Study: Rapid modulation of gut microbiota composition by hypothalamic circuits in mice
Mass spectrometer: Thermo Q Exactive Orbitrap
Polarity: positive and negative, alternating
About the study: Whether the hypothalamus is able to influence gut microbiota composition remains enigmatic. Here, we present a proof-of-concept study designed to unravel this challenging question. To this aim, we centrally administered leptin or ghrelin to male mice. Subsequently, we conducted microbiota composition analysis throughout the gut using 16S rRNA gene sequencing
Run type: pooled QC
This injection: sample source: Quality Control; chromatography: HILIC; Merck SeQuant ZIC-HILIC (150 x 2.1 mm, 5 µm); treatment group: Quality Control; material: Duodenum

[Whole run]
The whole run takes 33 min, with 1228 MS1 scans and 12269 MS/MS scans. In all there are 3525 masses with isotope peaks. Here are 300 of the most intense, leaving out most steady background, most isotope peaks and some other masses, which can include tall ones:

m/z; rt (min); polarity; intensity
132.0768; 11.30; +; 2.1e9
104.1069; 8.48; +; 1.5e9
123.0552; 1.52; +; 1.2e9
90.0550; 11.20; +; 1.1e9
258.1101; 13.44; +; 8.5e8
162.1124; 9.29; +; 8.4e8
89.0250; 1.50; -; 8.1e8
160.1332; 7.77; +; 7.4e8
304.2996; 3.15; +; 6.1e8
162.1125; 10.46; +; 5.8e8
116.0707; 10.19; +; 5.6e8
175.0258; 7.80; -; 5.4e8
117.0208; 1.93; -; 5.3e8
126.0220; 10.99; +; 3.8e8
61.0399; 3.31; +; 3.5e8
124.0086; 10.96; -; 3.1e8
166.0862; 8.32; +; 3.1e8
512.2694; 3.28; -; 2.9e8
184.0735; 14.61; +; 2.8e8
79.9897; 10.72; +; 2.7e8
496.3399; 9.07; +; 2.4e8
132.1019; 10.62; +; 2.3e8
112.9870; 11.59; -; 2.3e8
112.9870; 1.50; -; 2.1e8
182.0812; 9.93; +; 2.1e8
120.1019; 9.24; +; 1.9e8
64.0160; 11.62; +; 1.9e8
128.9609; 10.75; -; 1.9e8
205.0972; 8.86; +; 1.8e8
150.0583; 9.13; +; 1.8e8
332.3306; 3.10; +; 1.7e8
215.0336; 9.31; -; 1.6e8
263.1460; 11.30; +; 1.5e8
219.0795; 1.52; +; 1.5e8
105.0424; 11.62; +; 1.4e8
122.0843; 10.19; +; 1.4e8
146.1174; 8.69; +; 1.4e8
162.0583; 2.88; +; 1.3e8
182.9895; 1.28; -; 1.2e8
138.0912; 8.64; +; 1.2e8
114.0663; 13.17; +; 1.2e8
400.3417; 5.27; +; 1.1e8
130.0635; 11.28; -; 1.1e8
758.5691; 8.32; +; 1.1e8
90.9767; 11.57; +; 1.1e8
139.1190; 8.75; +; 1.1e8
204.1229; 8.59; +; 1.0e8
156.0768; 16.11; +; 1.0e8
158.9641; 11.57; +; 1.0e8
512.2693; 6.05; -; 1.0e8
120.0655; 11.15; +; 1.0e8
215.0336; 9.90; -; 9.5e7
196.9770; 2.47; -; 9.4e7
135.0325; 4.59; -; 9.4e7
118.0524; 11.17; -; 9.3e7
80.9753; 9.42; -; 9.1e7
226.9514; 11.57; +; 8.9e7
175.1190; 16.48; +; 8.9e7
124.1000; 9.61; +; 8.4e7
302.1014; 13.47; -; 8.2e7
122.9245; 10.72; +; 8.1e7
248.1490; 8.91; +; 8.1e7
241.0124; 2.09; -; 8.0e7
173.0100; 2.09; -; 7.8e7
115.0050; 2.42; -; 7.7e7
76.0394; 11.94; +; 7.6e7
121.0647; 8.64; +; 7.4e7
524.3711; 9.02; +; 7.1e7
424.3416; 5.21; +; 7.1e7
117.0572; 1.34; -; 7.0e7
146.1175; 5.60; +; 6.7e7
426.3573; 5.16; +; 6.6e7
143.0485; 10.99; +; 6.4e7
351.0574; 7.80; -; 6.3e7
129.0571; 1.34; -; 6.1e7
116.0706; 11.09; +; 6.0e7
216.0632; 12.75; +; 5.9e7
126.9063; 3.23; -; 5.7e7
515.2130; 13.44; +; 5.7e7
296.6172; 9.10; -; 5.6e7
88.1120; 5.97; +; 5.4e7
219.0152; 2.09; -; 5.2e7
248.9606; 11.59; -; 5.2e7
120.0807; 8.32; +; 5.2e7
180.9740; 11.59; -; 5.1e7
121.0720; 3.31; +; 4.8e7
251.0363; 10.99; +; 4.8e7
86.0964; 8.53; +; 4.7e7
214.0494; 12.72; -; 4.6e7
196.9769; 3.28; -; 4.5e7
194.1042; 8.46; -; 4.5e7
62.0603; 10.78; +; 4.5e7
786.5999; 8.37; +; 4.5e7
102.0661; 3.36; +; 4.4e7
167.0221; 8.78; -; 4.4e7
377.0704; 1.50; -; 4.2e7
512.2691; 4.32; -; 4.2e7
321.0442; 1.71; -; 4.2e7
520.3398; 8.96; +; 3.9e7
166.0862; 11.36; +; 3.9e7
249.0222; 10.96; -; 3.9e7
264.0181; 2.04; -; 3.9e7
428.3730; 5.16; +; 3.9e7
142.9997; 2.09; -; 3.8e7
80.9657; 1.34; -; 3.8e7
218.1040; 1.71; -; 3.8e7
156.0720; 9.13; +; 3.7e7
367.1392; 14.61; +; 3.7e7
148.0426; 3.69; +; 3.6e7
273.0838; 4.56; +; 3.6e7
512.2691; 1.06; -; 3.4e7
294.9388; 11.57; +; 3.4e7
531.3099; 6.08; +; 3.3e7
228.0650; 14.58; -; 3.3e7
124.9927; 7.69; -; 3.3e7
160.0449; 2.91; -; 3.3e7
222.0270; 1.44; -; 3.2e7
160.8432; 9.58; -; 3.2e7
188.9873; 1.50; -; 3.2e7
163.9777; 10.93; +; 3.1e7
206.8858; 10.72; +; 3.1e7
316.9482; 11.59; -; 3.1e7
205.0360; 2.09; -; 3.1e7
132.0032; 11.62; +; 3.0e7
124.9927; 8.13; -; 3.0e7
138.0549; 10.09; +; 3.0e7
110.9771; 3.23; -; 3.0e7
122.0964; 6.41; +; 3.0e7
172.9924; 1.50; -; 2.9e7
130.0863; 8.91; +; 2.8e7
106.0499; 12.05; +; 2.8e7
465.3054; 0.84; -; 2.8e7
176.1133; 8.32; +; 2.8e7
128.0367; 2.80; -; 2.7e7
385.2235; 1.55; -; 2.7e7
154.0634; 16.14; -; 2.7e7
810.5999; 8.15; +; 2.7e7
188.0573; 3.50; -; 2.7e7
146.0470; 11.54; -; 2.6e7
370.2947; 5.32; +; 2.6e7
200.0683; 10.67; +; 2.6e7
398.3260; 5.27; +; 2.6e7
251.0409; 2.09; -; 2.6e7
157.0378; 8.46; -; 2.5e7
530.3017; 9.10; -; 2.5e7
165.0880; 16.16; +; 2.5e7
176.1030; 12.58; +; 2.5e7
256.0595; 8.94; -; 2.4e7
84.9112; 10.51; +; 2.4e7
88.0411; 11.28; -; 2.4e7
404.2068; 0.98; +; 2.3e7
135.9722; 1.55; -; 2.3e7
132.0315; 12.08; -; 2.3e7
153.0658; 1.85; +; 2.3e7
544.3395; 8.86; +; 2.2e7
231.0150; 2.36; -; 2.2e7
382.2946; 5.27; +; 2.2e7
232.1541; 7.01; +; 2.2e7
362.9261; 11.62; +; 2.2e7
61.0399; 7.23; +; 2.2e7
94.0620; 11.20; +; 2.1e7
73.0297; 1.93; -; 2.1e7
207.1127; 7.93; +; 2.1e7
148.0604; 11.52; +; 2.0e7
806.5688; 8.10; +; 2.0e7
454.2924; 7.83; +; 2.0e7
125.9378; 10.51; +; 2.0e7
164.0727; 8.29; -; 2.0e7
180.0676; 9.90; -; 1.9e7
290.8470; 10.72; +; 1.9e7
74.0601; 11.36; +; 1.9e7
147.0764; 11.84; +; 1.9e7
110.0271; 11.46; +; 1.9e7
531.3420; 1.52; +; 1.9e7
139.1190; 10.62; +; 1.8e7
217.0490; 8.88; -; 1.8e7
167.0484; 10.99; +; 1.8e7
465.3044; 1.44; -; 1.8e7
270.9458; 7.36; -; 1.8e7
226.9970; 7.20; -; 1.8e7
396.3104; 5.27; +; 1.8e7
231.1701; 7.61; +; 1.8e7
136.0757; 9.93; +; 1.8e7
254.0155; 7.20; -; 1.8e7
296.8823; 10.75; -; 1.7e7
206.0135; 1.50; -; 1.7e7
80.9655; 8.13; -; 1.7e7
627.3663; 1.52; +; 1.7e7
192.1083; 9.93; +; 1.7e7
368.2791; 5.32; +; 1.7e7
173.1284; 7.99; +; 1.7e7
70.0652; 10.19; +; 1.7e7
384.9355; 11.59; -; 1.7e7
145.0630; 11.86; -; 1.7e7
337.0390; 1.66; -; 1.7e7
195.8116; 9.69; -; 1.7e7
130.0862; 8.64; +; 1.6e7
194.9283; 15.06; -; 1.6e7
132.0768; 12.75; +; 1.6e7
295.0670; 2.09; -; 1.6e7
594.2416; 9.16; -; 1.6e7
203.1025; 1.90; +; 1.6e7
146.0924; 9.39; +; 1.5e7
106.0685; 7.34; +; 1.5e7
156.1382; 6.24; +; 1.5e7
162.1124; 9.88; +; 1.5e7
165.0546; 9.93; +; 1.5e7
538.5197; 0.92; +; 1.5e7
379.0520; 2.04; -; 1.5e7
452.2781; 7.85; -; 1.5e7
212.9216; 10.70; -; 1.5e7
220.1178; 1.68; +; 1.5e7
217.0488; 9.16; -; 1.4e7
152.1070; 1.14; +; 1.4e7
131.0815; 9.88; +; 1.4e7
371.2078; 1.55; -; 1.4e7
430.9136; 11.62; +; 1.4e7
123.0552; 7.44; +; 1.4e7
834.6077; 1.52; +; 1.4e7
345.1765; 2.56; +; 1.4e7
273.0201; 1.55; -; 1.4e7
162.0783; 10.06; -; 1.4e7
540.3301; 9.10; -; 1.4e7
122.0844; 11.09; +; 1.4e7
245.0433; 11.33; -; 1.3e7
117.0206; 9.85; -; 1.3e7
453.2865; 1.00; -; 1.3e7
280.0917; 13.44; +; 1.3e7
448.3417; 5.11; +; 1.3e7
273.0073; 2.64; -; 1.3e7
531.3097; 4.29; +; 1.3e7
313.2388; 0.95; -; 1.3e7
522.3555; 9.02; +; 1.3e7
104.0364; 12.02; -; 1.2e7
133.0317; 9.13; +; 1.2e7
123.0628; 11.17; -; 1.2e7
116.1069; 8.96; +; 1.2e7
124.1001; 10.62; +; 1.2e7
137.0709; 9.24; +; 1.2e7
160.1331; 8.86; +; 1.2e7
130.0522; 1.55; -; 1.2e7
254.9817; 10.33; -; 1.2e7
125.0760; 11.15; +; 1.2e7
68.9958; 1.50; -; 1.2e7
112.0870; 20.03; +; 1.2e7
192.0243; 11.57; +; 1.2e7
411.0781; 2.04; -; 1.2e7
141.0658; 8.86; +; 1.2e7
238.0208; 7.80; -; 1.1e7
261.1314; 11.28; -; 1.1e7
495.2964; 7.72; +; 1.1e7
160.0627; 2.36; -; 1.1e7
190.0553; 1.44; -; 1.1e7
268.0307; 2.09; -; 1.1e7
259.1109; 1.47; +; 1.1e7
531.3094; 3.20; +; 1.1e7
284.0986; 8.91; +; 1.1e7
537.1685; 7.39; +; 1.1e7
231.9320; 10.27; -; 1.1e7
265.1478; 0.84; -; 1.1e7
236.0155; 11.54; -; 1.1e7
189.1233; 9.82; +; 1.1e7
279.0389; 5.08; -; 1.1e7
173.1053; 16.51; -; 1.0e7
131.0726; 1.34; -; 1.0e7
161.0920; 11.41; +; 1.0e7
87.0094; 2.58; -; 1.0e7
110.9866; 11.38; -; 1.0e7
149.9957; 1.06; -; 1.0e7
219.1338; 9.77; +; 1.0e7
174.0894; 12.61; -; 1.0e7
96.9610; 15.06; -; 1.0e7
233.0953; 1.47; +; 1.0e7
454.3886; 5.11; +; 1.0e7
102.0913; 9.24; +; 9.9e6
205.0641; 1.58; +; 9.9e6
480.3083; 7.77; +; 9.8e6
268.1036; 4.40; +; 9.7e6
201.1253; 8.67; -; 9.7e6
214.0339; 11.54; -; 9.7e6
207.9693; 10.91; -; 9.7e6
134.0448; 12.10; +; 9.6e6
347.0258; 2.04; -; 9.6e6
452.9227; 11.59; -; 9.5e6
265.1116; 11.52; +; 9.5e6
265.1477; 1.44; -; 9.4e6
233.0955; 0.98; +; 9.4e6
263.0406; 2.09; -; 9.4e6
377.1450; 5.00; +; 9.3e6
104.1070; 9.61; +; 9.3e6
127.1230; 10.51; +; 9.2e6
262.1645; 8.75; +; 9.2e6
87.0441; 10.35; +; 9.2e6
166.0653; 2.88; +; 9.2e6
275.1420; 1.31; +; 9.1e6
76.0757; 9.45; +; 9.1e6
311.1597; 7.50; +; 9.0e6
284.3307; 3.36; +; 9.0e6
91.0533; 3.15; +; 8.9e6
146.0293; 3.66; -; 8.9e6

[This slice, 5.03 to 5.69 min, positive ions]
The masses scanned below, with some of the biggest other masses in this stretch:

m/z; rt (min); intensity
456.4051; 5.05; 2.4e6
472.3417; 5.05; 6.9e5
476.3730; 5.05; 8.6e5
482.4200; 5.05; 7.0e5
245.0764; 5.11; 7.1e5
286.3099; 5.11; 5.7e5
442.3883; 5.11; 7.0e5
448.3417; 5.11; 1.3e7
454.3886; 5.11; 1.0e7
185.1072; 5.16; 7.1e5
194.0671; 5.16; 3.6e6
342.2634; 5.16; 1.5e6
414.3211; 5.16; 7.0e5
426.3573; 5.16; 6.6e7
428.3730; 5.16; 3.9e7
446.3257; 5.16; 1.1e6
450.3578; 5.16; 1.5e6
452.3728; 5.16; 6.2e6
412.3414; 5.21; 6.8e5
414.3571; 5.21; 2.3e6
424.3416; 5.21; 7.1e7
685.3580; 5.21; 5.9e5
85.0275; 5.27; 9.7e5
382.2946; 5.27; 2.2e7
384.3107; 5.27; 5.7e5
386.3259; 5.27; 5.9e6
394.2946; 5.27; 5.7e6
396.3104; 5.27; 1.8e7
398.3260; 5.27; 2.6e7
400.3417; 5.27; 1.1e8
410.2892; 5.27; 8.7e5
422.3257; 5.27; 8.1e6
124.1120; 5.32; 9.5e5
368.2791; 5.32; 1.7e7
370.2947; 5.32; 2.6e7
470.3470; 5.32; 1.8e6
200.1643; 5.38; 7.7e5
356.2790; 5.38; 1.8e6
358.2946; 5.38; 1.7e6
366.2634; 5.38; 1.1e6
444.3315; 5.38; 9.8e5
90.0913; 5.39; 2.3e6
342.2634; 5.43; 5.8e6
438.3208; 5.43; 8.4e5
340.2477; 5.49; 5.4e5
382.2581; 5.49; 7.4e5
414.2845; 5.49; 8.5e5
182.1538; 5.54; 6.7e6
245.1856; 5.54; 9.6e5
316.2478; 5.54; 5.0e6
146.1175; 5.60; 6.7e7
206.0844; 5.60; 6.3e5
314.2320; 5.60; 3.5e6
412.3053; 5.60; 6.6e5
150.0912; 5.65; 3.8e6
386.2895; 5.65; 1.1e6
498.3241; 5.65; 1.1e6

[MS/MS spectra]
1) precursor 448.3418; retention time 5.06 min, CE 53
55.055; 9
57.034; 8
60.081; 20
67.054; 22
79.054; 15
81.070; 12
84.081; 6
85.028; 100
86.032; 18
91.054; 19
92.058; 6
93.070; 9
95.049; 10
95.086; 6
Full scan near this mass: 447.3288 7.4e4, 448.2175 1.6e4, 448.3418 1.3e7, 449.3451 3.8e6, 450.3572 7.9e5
Tentative: CAR 20:4 (C27H45NO4, [M+H]+).
Fragment ions:
95.086 C7H11+
93.070 C7H9+
91.054 C7H7+
85.028 C4H5O2+
84.081 C5H10N+
81.070 C6H9+
79.054 C6H7+
67.054 C5H7+
60.081 C3H10N+
57.034 C3H5O+
55.055 C4H7+

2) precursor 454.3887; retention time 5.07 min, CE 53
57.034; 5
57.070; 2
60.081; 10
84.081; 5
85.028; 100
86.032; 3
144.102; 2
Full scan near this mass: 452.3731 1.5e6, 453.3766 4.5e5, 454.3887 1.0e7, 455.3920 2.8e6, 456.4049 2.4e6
Composition C27H52NO4+; not identified further.
Fragment ions:
85.028 C4H5O2+
84.081 C5H10N+
60.081 C3H10N+
57.034 C3H5O+

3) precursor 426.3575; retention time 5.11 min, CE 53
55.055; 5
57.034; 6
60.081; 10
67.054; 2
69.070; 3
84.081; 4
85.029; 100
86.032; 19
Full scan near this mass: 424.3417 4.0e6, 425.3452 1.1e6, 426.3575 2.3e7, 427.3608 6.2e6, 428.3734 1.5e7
Composition C25H48NO4+; not identified further.
Fragment ions:
85.029 C4H5O2+
60.081 C3H10N+
57.034 C3H5O+
55.055 C4H7+

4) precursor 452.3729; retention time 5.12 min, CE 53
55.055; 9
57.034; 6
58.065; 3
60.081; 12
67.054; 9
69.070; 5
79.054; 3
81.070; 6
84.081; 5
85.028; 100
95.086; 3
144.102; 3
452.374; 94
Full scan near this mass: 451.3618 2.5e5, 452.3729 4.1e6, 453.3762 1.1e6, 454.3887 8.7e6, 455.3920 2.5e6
Composition C27H50NO4+; not identified further.
Fragment ions:
452.374 C27H50NO4+ precursor
85.028 C4H5O2+
84.081 C5H10N+
81.070 C6H9+
69.070 C5H9+
67.054 C5H7+
60.081 C3H10N+
57.034 C3H5O+
55.055 C4H7+

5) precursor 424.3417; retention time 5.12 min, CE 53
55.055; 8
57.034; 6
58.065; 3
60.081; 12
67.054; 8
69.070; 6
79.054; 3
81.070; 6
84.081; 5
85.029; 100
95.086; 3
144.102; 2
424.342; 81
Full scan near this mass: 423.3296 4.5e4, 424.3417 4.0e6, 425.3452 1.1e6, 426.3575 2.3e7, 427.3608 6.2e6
Composition C25H46NO4+; not identified further.
Fragment ions:
424.342 C25H46NO4+ precursor
85.029 C4H5O2+
84.081 C5H10N+
81.070 C6H9+
69.070 C5H9+
67.054 C5H7+
60.081 C3H10N+
57.034 C3H5O+
55.055 C4H7+

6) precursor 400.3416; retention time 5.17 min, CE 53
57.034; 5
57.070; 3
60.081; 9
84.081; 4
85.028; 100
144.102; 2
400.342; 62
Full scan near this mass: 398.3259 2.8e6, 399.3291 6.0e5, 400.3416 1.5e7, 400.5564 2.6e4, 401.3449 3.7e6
Composition C23H46NO4+; not identified further.
Fragment ions:
400.342 C23H46NO4+ precursor
85.028 C4H5O2+
60.081 C3H10N+
57.034 C3H5O+

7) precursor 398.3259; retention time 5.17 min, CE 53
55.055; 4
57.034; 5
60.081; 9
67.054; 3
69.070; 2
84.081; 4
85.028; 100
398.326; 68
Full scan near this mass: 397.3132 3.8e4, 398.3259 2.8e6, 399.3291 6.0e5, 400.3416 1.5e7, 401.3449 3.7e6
acylcarnitine; CAR 16:1; C23H43NO4; [M+H]+.
Fragment ions:
398.326 C23H44NO4+ precursor
85.028 C4H5O2+
84.081 C5H10N+
60.081 C3H10N+
57.034 C3H5O+

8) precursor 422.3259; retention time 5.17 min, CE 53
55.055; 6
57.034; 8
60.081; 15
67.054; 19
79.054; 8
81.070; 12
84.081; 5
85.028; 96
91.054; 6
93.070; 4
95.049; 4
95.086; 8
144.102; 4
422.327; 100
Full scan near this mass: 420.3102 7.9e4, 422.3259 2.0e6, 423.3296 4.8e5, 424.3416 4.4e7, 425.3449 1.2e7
Composition C25H44NO4+; not identified further.
Fragment ions:
422.327 C25H44NO4+ precursor
95.086 C7H11+
95.049 C6H7O+
93.070 C7H9+
91.054 C7H7+
85.028 C4H5O2+
84.081 C5H10N+
81.070 C6H9+
79.054 C6H7+
67.054 C5H7+
60.081 C3H10N+
57.034 C3H5O+
55.055 C4H7+

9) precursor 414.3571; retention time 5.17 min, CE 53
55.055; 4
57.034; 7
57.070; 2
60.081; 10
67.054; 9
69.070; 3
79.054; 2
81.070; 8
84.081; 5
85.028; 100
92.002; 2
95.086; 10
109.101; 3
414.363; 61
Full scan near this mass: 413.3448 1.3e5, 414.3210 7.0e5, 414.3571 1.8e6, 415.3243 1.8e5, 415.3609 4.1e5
Candidate ion formulas, none certain: C24H48NO4+ 0.88. Assuming C24H48NO4+: fragments: 95.086 C7H11+, 85.028 C4H5O2+, 84.081 C5H10N+, 81.070 C6H9+, 67.054 C5H7+, 60.081 C3H10N+, 57.034 C3H5O+, 55.055 C4H7+.

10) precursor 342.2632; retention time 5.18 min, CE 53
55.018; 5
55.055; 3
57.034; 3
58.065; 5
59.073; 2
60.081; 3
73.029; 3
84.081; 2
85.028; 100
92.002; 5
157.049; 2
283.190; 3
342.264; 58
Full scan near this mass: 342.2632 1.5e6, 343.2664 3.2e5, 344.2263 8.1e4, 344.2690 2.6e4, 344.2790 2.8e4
CAR 12:1, C19H35NO4, [M+H]+; acylcarnitine by its class-specific fragments.
Fragment ions:
342.264 C19H36NO4+ precursor
85.028 C4H5O2+
58.065 C3H8N+
55.018 C3H3O+

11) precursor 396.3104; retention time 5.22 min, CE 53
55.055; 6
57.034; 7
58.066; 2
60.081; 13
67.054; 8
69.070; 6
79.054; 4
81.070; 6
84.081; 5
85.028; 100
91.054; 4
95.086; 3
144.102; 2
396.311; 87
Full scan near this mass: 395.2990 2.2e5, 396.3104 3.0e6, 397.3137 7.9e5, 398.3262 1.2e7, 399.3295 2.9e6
Composition C23H42NO4+; not identified further. Likely class: Fatty Acyls.
Fragment ions:
396.311 C23H42NO4+ precursor
91.054 C7H7+
85.028 C4H5O2+
84.081 C5H10N+
81.070 C6H9+
69.070 C5H9+
67.054 C5H7+
60.081 C3H10N+
57.034 C3H5O+
55.055 C4H7+

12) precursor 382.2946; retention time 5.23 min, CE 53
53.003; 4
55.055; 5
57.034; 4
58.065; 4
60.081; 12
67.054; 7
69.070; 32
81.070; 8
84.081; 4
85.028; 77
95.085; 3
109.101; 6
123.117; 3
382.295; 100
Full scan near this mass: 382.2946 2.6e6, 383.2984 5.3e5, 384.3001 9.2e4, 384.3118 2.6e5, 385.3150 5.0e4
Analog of CAR 18:2; mass difference -42.0470, -C3H6. So [M+H]+ of C22H39NO4. Reads as C3H6 fewer (shorter chain). The link is tentative.
Fragment ions:
382.295 C22H40NO4+ precursor
123.117 C9H15+
109.101 C8H13+
95.085 C7H11+
85.028 C4H5O2+
81.070 C6H9+
69.070 C5H9+
67.054 C5H7+
60.081 C3H10N+
57.034 C3H5O+
55.055 C4H7+

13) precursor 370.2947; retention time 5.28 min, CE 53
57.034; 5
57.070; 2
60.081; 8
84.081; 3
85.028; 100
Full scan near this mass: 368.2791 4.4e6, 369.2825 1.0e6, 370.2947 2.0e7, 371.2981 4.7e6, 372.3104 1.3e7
Composition C21H40NO4+; not identified further. Likely class: Fatty Acyls.
Fragment ions:
85.028 C4H5O2+
60.081 C3H10N+
57.034 C3H5O+

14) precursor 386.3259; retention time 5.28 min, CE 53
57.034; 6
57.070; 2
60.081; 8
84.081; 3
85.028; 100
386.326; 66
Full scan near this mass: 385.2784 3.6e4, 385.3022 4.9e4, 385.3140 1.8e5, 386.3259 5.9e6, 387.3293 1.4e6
Lipid: CAR 15:0 (C22H43NO4, [M+H]+).
Fragment ions:
386.326 C22H44NO4+ precursor
85.028 C4H5O2+
60.081 C3H10N+
57.034 C3H5O+

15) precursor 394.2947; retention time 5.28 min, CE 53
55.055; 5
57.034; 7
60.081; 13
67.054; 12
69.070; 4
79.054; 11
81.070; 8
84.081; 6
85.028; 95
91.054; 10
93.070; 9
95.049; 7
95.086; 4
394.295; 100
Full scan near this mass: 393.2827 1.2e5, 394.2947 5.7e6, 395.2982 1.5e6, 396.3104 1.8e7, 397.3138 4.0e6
Composition C23H40NO4+; not identified further.
Fragment ions:
394.295 C23H40NO4+ precursor
95.086 C7H11+
95.049 C6H7O+
93.070 C7H9+
91.054 C7H7+
85.028 C4H5O2+
84.081 C5H10N+
81.070 C6H9+
79.054 C6H7+
67.054 C5H7+
60.081 C3H10N+
57.034 C3H5O+
55.055 C4H7+

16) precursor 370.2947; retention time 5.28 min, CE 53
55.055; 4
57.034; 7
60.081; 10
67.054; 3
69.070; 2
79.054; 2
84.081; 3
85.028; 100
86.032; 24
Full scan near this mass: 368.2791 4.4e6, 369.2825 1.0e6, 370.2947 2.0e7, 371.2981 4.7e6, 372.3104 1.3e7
C21H40NO4+; most likely C21H40NO4 as [M]+. No structure assigned.
Fragment ions:
85.028 C4H5O2+
60.081 C3H10N+
57.034 C3H5O+

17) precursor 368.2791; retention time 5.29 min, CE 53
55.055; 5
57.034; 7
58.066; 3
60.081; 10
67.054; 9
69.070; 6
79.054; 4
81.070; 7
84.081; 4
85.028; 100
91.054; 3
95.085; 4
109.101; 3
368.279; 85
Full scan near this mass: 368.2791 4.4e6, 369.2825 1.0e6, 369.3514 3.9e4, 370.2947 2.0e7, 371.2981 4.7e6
Lipid: CAR 14:2 (C21H37NO4, [M+H]+).
Fragment ions:
368.279 C21H38NO4+ precursor
85.028 C4H5O2+
81.070 C6H9+
69.070 C5H9+
67.054 C5H7+
60.081 C3H10N+
57.034 C3H5O+
55.055 C4H7+

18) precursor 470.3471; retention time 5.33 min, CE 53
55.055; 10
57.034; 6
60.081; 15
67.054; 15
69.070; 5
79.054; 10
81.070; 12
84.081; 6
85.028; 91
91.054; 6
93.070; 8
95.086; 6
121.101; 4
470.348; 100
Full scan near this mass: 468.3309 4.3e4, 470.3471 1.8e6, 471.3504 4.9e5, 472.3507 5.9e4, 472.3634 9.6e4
Lipid: CAR 19:2;O2 (C26H47NO6, [M+H]+).
Fragment ions:
470.348 C26H48NO6+ precursor
121.101 C9H13+
95.086 C7H11+
93.070 C7H9+
91.054 C7H7+
85.028 C4H5O2+
84.081 C5H10N+
81.070 C6H9+
79.054 C6H7+
69.070 C5H9+
67.054 C5H7+
60.081 C3H10N+
57.034 C3H5O+
55.055 C4H7+

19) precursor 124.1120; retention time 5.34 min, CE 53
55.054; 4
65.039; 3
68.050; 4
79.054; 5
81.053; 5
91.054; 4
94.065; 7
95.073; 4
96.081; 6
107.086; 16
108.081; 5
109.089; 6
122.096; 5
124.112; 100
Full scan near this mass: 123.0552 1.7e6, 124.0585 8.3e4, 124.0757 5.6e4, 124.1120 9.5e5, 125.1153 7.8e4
C8H14N+; most likely C8H13N as [M+H]+. No structure assigned.
Fragment ions:
124.112 C8H14N+ precursor
108.081 C7H10N+ (loss of CH4)
107.086 C8H11+ (loss of NH3)
96.081 C6H10N+ (loss of C2H4)
94.065 C6H8N+ (loss of C2H6)
79.054 C6H7+ (loss of C2H7N)
68.050 C4H6N+ (loss of C4H8)
65.039 C5H5+ (loss of C3H9N)
55.054 C4H7+ (loss of C4H7N)

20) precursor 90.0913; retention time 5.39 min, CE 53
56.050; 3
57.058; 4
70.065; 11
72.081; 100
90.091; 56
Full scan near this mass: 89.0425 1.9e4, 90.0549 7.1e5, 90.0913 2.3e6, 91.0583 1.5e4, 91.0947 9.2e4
Composition C4H12NO+; not identified further. Possibly formed in the source.
Fragment ions:
90.091 C4H12NO+ precursor
72.081 C4H10N+ (loss of H2O)

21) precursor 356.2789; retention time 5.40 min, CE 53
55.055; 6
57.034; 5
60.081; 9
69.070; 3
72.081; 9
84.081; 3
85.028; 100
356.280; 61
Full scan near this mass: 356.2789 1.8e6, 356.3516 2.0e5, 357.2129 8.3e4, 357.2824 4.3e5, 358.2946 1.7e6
acylcarnitine; CAR 13:1; C20H37NO4; [M+H]+.
Fragment ions:
356.280 C20H38NO4+ precursor
85.028 C4H5O2+
72.081 C4H10N+
60.081 C3H10N+
57.034 C3H5O+
55.055 C4H7+

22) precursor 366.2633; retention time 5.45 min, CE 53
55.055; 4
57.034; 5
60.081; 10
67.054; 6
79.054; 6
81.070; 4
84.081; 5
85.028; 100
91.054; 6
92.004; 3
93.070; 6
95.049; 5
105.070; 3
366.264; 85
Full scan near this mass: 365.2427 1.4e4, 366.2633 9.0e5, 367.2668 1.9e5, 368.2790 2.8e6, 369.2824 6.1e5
Composition C21H36NO4+; not identified further. Likely class: Fatty Acyls.
Fragment ions:
366.264 C21H36NO4+ precursor
95.049 C6H7O+
93.070 C7H9+
91.054 C7H7+
85.028 C4H5O2+
84.081 C5H10N+
81.070 C6H9+
79.054 C6H7+
67.054 C5H7+
60.081 C3H10N+
57.034 C3H5O+

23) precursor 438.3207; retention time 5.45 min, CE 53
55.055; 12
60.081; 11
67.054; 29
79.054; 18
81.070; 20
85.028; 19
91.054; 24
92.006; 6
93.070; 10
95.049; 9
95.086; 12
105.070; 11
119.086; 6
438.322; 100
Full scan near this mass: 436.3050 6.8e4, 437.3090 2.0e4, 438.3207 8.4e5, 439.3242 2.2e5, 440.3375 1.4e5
Fragments are those of a acylcarnitine. Mass fits CAR 18:3;O, C25H43NO5, as [M+H]+.
Fragment ions:
438.322 C25H44NO5+ precursor
119.086 C9H11+
105.070 C8H9+
95.086 C7H11+
95.049 C6H7O+
93.070 C7H9+
91.054 C7H7+
85.028 C4H5O2+
81.070 C6H9+
79.054 C6H7+
67.054 C5H7+
60.081 C3H10N+
55.055 C4H7+

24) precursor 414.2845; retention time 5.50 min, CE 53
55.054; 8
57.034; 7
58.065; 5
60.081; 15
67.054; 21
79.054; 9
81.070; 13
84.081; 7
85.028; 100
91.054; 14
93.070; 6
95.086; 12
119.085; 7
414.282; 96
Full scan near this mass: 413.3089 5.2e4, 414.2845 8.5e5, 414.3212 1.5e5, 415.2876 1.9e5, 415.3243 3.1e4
CAR 15:2;O2, C22H39NO6, [M+H]+; acylcarnitine by its class-specific fragments.
Fragment ions:
414.282 C22H40NO6+ precursor
119.085 C9H11+
95.086 C7H11+
93.070 C7H9+
91.054 C7H7+
85.028 C4H5O2+
84.081 C5H10N+
81.070 C6H9+
79.054 C6H7+
67.054 C5H7+
60.081 C3H10N+
58.065 C3H8N+
57.034 C3H5O+
55.054 C4H7+

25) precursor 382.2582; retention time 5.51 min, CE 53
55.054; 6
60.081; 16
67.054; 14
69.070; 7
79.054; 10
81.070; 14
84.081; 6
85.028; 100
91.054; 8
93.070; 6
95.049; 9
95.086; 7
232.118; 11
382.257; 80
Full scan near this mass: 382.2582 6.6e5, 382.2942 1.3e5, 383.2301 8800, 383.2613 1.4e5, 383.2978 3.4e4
acylcarnitine; CAR 14:3;O; C21H35NO5; [M+H]+.
Fragment ions:
382.257 C21H36NO5+ precursor
232.118 C10H18NO5+
95.086 C7H11+
95.049 C6H7O+
93.070 C7H9+
91.054 C7H7+
85.028 C4H5O2+
84.081 C5H10N+
81.070 C6H9+
79.054 C6H7+
69.070 C5H9+
67.054 C5H7+
60.081 C3H10N+
55.054 C4H7+

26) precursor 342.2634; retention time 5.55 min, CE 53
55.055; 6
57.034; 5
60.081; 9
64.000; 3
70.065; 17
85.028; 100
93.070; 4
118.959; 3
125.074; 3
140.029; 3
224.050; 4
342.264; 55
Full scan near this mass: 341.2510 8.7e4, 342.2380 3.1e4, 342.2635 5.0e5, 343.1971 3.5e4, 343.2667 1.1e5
Composition C19H36NO4+; not identified further.
Fragment ions:
342.264 C19H36NO4+ precursor
85.028 C4H5O2+
70.065 C4H8N+
60.081 C3H10N+
57.034 C3H5O+
55.055 C4H7+

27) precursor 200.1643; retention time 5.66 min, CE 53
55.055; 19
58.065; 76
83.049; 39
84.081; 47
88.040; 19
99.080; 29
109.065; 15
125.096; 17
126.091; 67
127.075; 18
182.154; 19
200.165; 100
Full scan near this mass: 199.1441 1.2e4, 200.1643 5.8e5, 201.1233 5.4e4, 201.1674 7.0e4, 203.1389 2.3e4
Composition C11H22NO2+; not identified further.
Fragment ions:
200.165 C11H22NO2+ precursor
182.154 C11H20NO+ (loss of H2O)
127.075 C7H11O2+ (loss of C4H11N)
126.091 C7H12NO+ (loss of C4H10O)
125.096 C8H13O+ (loss of C3H9NO)
109.065 C7H9O+
99.080 C6H11O+
88.040 C3H6NO2+
84.081 C5H10N+
83.049 C5H7O+
58.065 C3H8N+
55.055 C4H7+

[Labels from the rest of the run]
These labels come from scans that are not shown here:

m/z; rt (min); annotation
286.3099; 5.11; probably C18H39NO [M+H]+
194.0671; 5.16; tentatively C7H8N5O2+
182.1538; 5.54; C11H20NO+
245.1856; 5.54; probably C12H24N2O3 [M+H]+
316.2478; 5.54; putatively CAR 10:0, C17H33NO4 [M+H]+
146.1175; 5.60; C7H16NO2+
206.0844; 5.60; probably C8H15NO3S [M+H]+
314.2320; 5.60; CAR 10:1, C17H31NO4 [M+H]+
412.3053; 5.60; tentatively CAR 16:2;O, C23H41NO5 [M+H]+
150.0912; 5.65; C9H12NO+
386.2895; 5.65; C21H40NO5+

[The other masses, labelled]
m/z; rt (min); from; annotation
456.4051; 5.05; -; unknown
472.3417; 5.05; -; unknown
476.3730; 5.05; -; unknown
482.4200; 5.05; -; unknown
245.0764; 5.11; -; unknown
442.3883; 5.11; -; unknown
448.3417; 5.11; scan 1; tentatively CAR 20:4 or an isomer, C27H45NO4 [M+H]+
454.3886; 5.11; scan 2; C27H52NO4+
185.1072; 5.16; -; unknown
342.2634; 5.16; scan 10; CAR 12:1, C19H35NO4 [M+H]+
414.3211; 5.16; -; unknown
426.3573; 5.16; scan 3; C25H48NO4+
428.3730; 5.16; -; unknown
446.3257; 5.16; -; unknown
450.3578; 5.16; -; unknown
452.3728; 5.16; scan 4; C27H50NO4+
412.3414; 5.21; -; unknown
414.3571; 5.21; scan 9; unknown
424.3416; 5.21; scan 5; C25H46NO4+
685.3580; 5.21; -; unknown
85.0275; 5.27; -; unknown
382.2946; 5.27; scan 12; probably C22H39NO4 [M+H]+
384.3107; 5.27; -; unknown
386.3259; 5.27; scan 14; CAR 15:0, C22H43NO4 [M+H]+
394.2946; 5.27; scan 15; C23H40NO4+
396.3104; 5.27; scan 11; C23H42NO4+
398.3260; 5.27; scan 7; CAR 16:1, C23H43NO4 [M+H]+
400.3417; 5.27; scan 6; C23H46NO4+
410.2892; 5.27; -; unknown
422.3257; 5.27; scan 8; C25H44NO4+
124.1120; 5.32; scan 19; probably C8H13N [M+H]+
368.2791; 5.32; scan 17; CAR 14:2, C21H37NO4 [M+H]+
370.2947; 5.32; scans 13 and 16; probably C21H40NO4 [M]+
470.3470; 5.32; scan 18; CAR 19:2;O2, C26H47NO6 [M+H]+
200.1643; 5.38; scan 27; C11H22NO2+
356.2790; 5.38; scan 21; CAR 13:1, C20H37NO4 [M+H]+
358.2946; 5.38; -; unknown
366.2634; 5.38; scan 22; C21H36NO4+
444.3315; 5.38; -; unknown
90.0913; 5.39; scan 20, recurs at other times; C4H12NO+ (perhaps background, or a peak's tail)
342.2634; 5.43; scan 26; C19H36NO4+
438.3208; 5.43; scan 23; CAR 18:3;O, C25H43NO5 [M+H]+
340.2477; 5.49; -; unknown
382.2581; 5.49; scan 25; CAR 14:3;O, C21H35NO5 [M+H]+
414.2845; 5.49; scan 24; CAR 15:2;O2, C22H39NO6 [M+H]+
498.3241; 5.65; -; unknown